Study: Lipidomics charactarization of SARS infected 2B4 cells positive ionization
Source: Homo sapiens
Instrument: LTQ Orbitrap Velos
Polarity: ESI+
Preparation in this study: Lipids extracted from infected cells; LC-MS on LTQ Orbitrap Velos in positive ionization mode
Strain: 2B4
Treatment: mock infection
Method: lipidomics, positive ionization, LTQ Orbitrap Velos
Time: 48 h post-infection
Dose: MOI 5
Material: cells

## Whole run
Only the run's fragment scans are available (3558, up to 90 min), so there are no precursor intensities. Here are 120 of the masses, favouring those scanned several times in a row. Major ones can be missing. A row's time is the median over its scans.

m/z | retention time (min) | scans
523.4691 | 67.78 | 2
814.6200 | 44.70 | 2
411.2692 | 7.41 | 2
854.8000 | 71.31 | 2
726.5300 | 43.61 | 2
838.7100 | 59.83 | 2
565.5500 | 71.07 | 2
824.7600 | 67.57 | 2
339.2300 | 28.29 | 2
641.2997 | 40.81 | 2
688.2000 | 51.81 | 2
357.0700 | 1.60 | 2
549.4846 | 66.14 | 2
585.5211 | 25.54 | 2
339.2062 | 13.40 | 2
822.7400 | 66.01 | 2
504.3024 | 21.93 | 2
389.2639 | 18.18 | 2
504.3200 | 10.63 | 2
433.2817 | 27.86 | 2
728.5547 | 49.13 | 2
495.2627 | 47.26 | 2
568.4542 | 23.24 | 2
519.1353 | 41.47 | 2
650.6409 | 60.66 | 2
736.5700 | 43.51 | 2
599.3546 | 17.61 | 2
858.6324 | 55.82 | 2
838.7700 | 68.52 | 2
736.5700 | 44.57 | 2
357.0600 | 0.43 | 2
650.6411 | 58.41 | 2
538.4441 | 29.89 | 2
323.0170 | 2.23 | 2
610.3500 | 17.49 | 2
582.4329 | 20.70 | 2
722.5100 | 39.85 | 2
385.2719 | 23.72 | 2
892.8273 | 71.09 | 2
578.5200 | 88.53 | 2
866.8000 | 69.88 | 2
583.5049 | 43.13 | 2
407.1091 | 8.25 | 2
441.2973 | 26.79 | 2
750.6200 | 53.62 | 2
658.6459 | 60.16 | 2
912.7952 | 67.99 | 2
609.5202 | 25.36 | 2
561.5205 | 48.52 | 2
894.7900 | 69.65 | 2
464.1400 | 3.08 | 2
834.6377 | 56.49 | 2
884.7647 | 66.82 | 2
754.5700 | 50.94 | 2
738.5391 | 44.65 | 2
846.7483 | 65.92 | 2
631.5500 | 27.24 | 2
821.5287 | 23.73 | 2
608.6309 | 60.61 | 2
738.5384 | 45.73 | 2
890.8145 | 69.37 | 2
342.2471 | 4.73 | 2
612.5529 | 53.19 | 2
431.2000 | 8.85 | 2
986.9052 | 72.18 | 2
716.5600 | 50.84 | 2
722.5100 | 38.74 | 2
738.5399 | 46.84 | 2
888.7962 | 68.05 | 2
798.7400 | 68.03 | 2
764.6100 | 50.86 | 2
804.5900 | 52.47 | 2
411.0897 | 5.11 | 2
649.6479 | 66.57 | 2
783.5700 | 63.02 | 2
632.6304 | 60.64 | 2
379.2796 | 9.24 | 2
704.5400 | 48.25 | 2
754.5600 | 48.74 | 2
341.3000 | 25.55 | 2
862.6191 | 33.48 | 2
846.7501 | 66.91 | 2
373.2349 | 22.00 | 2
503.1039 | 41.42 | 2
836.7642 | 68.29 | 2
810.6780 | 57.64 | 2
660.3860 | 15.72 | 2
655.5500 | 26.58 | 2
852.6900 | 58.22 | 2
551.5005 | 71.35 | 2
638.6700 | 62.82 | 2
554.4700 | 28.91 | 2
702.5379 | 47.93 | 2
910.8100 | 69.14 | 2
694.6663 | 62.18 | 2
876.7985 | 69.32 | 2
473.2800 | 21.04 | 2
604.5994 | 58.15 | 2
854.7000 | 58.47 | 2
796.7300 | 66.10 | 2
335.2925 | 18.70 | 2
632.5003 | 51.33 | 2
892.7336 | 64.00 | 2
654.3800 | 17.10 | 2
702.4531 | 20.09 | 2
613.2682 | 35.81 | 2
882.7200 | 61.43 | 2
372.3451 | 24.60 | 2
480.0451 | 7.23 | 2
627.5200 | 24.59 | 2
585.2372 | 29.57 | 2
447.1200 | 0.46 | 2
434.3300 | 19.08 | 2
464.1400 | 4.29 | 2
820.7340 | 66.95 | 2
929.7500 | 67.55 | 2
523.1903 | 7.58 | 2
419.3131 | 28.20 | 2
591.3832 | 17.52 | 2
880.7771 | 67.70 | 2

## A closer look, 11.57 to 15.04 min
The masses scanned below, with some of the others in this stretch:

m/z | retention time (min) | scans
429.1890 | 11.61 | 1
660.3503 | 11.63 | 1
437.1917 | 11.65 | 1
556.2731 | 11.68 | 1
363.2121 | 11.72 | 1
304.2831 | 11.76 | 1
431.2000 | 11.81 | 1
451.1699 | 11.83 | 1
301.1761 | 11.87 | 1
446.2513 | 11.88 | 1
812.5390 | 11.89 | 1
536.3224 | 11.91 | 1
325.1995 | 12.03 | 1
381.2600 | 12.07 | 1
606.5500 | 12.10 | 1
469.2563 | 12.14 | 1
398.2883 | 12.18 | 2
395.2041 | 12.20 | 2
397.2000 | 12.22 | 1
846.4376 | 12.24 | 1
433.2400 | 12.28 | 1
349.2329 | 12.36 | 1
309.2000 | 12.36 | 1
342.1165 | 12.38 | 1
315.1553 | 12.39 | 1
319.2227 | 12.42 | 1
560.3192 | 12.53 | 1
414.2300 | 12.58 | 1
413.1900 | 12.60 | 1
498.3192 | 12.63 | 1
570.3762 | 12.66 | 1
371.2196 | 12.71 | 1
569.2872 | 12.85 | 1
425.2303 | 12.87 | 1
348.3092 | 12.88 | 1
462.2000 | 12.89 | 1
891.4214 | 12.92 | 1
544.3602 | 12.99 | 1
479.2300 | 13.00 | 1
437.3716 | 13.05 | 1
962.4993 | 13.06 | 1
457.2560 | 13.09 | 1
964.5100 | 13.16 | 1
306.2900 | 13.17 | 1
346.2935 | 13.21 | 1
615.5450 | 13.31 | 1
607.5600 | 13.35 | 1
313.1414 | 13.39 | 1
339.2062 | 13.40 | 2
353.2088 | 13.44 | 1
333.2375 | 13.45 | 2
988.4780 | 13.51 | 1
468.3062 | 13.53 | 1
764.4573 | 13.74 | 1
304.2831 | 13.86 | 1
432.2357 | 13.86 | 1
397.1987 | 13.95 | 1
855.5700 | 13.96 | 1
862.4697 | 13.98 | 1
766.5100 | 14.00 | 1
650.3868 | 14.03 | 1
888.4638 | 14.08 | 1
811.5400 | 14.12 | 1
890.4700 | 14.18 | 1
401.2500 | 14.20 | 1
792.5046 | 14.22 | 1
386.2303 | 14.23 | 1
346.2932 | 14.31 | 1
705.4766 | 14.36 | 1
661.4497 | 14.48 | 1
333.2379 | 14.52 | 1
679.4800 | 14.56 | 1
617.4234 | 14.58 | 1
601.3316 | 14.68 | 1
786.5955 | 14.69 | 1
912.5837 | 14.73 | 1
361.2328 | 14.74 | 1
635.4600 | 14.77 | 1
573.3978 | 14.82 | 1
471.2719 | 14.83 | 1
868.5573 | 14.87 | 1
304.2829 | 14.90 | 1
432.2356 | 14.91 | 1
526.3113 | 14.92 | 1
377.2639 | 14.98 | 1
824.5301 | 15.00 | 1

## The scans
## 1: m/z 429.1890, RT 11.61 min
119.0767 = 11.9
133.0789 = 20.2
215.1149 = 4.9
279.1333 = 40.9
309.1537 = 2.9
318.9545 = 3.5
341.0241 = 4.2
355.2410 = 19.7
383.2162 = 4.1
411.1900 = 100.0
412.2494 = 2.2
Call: Best ion formula, uncertain: C24H29O7+. A better scan would help confirm this. Much of the strong signal is not assigned to this ion.

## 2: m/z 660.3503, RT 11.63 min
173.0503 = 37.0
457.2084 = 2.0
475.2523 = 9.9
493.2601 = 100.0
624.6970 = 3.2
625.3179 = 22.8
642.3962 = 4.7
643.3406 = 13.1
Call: Ion formula C39H50NO8+; adduct and structure open. A better scan would help confirm this.
Peaks:
493.2601 C33H35NO3+•

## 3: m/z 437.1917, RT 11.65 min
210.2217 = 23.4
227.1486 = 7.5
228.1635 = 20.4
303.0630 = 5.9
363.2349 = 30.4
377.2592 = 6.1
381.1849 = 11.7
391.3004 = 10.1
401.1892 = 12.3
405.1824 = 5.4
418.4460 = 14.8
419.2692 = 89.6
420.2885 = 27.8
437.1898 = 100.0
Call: Best ion formula, uncertain: C24H30NaO6+. A better scan would help confirm this. Much of the strong signal is not assigned to this ion.

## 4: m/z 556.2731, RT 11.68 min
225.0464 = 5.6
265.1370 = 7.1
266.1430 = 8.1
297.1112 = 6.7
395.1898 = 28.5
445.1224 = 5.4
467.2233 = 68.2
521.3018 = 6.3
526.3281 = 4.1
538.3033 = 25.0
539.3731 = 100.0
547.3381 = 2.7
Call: Best ion formula, uncertain: C27H42NO11+. A better scan would help confirm this. Much of the strong signal is not assigned to this ion.

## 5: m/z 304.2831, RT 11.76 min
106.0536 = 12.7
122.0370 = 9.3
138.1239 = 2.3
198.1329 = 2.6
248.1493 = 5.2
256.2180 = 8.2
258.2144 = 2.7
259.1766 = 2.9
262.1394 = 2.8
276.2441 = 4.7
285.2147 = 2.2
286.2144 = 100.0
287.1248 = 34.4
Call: Best ion formula, uncertain: C17H38NO3+. A better scan would help confirm this. Much of the strong signal is not assigned to this ion.

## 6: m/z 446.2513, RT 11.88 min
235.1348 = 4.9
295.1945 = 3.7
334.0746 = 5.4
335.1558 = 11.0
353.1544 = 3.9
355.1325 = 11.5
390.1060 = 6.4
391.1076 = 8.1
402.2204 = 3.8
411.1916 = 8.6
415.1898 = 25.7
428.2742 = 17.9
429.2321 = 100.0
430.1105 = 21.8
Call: Best ion formula, uncertain: C25H36NO6+. A better scan would help confirm this. Much of the strong signal is not assigned to this ion.

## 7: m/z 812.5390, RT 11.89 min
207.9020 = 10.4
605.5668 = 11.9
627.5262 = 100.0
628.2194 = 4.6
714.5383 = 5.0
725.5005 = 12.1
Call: Best ion formula, uncertain: C44H79NO10P+.

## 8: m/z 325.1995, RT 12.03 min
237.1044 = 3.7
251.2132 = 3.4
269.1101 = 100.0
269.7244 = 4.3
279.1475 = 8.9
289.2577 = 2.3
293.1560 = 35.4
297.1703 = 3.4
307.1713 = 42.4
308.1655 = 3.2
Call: Best ion formula, uncertain: C18H29O5+. Another ion of the same compound would help confirm this. Much of the strong signal is not assigned to this ion.

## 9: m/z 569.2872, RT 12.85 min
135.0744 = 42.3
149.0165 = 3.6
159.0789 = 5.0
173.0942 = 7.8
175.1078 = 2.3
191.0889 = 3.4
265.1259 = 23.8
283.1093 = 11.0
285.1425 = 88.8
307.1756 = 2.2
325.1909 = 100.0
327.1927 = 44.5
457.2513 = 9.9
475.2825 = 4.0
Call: Best ion formula, uncertain: C36H41O6+. A better scan would help confirm this. Much of the strong signal is not assigned to this ion.

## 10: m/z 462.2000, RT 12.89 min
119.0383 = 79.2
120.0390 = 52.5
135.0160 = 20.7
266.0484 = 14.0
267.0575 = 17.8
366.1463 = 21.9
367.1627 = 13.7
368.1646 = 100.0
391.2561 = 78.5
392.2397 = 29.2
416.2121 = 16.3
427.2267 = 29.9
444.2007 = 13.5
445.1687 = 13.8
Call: Best ion formula, uncertain: C26H28N3O5+.

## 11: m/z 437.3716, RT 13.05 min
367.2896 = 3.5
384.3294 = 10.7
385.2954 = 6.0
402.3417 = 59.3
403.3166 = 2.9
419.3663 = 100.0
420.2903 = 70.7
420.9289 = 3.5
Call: Best ion formula, uncertain: C26H49N2O3+. A better scan would help confirm this. Much of the strong signal is not assigned to this ion.

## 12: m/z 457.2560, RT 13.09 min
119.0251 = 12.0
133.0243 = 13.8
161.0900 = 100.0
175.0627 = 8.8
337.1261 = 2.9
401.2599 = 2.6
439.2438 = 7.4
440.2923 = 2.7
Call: Best ion formula, uncertain: C27H37O6+. Much of the strong signal is not assigned to this ion.

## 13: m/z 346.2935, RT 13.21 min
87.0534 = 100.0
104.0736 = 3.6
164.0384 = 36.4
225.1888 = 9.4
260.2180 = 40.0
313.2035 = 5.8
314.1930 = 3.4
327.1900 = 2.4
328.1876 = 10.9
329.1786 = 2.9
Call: Ion formula C19H40NO4+; adduct and structure open. A better scan would help confirm this.

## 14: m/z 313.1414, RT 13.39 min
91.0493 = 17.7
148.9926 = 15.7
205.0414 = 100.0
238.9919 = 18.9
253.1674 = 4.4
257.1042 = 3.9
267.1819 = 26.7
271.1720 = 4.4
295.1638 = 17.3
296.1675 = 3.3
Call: Ion formula C19H21O4+; adduct and structure open. A better scan would help confirm this. Much of the strong signal is not assigned to this ion.

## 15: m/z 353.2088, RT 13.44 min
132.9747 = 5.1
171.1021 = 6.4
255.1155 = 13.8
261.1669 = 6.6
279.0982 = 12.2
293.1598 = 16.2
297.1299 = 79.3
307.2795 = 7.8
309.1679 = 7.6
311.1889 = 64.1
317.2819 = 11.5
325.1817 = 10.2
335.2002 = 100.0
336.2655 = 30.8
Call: Best ion formula, uncertain: C23H29O3+. A better scan would help confirm this. Much of the strong signal is not assigned to this ion.

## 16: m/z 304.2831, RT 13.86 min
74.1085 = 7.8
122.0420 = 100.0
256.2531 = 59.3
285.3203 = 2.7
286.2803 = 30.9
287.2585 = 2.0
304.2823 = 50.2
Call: Best ion formula, uncertain: C17H38NO3+. A better scan would help confirm this. Much of the strong signal is not assigned to this ion.

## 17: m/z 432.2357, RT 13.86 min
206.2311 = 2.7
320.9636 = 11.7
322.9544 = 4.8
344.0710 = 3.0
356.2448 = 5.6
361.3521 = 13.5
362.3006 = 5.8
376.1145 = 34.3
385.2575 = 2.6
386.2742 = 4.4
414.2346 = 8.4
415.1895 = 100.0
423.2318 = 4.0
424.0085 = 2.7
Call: Best ion formula, uncertain: C24H34NO6+. A better scan would help confirm this. Much of the strong signal is not assigned to this ion.

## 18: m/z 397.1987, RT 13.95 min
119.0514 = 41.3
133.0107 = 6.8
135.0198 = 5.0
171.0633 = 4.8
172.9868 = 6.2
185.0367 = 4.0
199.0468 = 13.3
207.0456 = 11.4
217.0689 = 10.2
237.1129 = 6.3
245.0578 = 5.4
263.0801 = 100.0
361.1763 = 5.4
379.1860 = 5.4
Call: Ion formula C24H29O5+; adduct and structure open. A better scan would help confirm this. Much of the strong signal is not assigned to this ion.

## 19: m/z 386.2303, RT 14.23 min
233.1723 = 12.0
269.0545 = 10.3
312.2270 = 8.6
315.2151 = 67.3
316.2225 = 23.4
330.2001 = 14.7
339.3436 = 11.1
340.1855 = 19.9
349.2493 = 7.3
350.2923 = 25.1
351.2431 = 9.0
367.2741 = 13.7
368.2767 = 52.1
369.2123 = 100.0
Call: Best ion formula, uncertain: C23H32NO4+. A better scan would help confirm this. Much of the strong signal is not assigned to this ion.

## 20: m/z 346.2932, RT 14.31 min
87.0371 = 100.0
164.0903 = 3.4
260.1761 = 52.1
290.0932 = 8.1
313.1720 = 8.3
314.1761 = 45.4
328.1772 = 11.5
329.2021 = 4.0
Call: Best ion formula, uncertain: C19H40NO4+. Much of the strong signal is not assigned to this ion.

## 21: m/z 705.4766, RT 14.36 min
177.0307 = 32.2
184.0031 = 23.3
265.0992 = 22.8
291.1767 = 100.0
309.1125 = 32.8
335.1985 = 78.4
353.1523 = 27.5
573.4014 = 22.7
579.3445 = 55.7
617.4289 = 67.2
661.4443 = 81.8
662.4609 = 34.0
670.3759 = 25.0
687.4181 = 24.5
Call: Best ion formula, uncertain: C37H69O12+. A better scan would help confirm this.

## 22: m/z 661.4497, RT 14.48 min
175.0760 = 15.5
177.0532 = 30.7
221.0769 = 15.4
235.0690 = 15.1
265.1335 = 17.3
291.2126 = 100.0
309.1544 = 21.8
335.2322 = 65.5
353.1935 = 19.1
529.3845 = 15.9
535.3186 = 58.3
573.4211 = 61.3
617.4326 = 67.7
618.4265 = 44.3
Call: Best ion formula, uncertain: C35H65O11+. A better scan would help confirm this. Much of the strong signal is not assigned to this ion.

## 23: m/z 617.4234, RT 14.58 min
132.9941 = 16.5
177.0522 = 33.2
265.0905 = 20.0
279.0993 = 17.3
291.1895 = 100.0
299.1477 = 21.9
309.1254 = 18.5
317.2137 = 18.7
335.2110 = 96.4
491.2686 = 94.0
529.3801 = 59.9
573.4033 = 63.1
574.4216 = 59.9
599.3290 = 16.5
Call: Ion formula C33H61O10+; adduct and structure open. A better scan would help confirm this. Much of the strong signal is not assigned to this ion.

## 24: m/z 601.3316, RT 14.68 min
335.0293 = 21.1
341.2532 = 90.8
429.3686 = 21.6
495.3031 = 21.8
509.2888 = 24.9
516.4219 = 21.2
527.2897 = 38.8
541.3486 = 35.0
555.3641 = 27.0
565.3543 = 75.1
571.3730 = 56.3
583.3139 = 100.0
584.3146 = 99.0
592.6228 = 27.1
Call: Ion formula C27H54O12P+; adduct and structure open. A better scan would help confirm this. Much of the strong signal is not assigned to this ion.

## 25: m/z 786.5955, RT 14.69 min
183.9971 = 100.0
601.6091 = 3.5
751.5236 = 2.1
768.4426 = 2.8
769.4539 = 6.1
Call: Best ion formula, uncertain: C44H85NO8P+. Much of the strong signal is not assigned to this ion.

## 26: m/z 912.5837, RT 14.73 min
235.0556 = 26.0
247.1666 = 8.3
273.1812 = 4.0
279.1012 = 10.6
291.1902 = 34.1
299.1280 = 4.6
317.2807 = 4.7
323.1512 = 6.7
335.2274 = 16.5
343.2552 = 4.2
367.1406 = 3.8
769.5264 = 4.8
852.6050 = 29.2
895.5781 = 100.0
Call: Best ion formula, uncertain: C45H86NO17+. A better scan would help confirm this.

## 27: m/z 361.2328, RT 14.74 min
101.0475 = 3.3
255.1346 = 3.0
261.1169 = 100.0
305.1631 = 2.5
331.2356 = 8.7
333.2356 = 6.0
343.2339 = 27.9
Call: Ion formula C20H34NaO4+; adduct and structure open. Another ion of the same compound would help confirm this. Much of the strong signal is not assigned to this ion.

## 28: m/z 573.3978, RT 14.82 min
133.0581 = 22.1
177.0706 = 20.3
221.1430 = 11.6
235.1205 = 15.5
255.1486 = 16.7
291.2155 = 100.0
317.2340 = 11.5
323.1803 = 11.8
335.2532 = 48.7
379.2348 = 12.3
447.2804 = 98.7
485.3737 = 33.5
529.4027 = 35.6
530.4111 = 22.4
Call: Best ion formula, uncertain: C31H57O9+. A better scan would help confirm this. Much of the strong signal is not assigned to this ion.

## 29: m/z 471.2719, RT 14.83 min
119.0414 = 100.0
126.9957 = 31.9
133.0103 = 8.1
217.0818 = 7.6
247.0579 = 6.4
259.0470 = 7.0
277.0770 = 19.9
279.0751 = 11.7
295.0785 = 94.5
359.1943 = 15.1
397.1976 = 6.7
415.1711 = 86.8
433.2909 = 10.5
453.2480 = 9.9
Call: Best ion formula, uncertain: C28H39O6+. A better scan would help confirm this. Much of the strong signal is not assigned to this ion.

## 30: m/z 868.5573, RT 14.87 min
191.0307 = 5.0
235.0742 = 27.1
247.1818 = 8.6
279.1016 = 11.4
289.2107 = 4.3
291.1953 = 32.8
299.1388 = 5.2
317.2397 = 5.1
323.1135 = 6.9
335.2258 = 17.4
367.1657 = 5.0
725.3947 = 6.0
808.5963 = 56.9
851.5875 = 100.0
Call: Ion formula C43H82NO16+; adduct and structure open. A better scan would help confirm this. Much of the strong signal is not assigned to this ion.

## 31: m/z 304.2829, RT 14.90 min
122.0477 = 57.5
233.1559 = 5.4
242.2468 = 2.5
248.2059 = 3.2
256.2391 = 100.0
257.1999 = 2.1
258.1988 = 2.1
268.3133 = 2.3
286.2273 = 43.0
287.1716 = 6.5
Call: Best ion formula, uncertain: C17H38NO3+. A better scan would help confirm this.

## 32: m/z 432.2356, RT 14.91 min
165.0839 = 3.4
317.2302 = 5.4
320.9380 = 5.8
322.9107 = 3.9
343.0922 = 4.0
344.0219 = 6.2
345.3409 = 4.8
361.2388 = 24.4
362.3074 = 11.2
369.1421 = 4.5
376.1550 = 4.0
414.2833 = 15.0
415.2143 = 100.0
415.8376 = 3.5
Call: Best ion formula, uncertain: C24H34NO6+. A better scan would help confirm this.

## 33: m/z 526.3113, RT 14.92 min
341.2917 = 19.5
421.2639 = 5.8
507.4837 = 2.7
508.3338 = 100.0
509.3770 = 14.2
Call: Best ion formula, uncertain: C24H49NO9P+. Much of the strong signal is not assigned to this ion.

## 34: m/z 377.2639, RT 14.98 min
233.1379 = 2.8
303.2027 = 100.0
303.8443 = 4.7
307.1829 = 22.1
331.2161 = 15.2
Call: Best ion formula, uncertain: C21H38NaO4+. A better scan would help confirm this. Much of the strong signal is not assigned to this ion.

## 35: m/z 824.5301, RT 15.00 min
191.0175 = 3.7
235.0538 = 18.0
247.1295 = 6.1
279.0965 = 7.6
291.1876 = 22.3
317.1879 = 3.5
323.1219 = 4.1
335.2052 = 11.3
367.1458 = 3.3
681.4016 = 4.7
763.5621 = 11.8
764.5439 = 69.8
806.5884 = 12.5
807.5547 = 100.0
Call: Ion formula C41H78NO15+; adduct and structure open. A better scan would help confirm this. Much of the strong signal is not assigned to this ion.

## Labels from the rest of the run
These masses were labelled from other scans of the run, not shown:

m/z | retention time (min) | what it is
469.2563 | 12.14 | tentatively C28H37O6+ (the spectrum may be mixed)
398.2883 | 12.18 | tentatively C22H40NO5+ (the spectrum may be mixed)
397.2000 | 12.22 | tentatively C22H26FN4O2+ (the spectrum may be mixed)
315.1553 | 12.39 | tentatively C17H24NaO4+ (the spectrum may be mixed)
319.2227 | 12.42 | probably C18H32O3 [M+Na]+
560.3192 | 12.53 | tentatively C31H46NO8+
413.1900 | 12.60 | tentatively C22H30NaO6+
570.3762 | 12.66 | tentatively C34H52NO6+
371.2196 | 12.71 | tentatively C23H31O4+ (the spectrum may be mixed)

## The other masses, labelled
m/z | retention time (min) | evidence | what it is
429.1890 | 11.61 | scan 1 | tentatively C24H29O7+ (the spectrum may be mixed)
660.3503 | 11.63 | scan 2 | probably C39H50NO8+
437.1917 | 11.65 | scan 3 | tentatively C24H30NaO6+ (the spectrum may be mixed)
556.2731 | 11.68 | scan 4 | tentatively C27H42NO11+ (the spectrum may be mixed)
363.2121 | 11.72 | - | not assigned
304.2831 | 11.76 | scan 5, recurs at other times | tentatively C17H38NO3+ (the spectrum may be mixed) (perhaps background, or a peak's tail)
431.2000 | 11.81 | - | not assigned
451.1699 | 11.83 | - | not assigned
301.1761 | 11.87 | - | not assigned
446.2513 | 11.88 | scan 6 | tentatively C25H36NO6+ (the spectrum may be mixed)
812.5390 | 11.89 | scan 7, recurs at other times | tentatively C44H79NO10P+ (perhaps background, or a peak's tail)
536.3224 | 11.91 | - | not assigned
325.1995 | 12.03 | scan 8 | tentatively C18H29O5+ (the spectrum may be mixed)
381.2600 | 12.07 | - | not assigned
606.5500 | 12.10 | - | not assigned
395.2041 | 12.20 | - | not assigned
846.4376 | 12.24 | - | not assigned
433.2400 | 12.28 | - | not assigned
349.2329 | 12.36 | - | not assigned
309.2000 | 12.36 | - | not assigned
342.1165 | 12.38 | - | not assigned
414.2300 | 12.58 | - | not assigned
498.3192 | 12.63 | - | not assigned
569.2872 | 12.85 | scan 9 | tentatively C36H41O6+ (the spectrum may be mixed)
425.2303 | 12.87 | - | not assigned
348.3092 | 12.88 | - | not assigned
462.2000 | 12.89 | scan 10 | tentatively C26H28N3O5+
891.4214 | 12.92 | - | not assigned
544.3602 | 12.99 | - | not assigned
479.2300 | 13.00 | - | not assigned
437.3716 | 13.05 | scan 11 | tentatively C26H49N2O3+ (the spectrum may be mixed)
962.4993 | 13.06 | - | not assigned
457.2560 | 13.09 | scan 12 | tentatively C27H37O6+ (the spectrum may be mixed)
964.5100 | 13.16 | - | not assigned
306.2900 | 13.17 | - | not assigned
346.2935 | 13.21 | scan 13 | probably C19H40NO4+
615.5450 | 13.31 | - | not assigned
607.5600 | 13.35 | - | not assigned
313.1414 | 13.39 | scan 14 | probably C19H21O4+ (the spectrum may be mixed)
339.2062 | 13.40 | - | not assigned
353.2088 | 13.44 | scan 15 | tentatively C23H29O3+ (the spectrum may be mixed)
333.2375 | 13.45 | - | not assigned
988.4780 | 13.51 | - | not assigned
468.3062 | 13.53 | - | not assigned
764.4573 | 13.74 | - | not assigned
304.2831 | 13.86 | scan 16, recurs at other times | tentatively C17H38NO3+ (the spectrum may be mixed) (perhaps background, or a peak's tail)
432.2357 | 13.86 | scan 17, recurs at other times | tentatively C24H34NO6+ (the spectrum may be mixed) (perhaps background, or a peak's tail)
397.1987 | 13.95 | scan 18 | probably C24H29O5+ (the spectrum may be mixed)
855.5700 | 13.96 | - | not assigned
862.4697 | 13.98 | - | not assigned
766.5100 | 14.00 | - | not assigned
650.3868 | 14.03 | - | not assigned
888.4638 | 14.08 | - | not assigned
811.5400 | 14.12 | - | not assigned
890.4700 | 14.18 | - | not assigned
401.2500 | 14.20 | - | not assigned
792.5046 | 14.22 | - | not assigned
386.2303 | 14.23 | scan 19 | tentatively C23H32NO4+ (the spectrum may be mixed)
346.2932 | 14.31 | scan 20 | tentatively C19H40NO4+ (the spectrum may be mixed)
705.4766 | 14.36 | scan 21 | tentatively C37H69O12+
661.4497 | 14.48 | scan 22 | tentatively C35H65O11+ (the spectrum may be mixed)
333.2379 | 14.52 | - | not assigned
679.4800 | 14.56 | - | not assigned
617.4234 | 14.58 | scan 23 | probably C33H61O10+ (the spectrum may be mixed)
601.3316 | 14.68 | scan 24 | probably C27H54O12P+ (the spectrum may be mixed)
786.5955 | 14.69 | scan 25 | tentatively C44H85NO8P+ (the spectrum may be mixed)
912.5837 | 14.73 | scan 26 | tentatively C45H86NO17+, in a PEG-type series, so probably a contaminant
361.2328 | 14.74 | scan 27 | probably C20H34NaO4+ (the spectrum may be mixed)
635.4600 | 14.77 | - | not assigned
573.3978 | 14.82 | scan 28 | tentatively C31H57O9+ (the spectrum may be mixed)
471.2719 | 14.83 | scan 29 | tentatively C28H39O6+ (the spectrum may be mixed)
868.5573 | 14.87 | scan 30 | probably C43H82NO16+ (the spectrum may be mixed), in a PEG-type series, so probably a contaminant
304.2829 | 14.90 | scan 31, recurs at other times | tentatively C17H38NO3+ (perhaps background, or a peak's tail)
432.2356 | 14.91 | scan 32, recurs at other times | tentatively C24H34NO6+ (perhaps background, or a peak's tail)
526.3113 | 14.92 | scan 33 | tentatively C24H49NO9P+ (the spectrum may be mixed)
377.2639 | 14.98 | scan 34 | tentatively C21H38NaO4+ (the spectrum may be mixed)
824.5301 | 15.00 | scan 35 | probably C41H78NO15+ (the spectrum may be mixed), in a PEG-type series, so probably a contaminant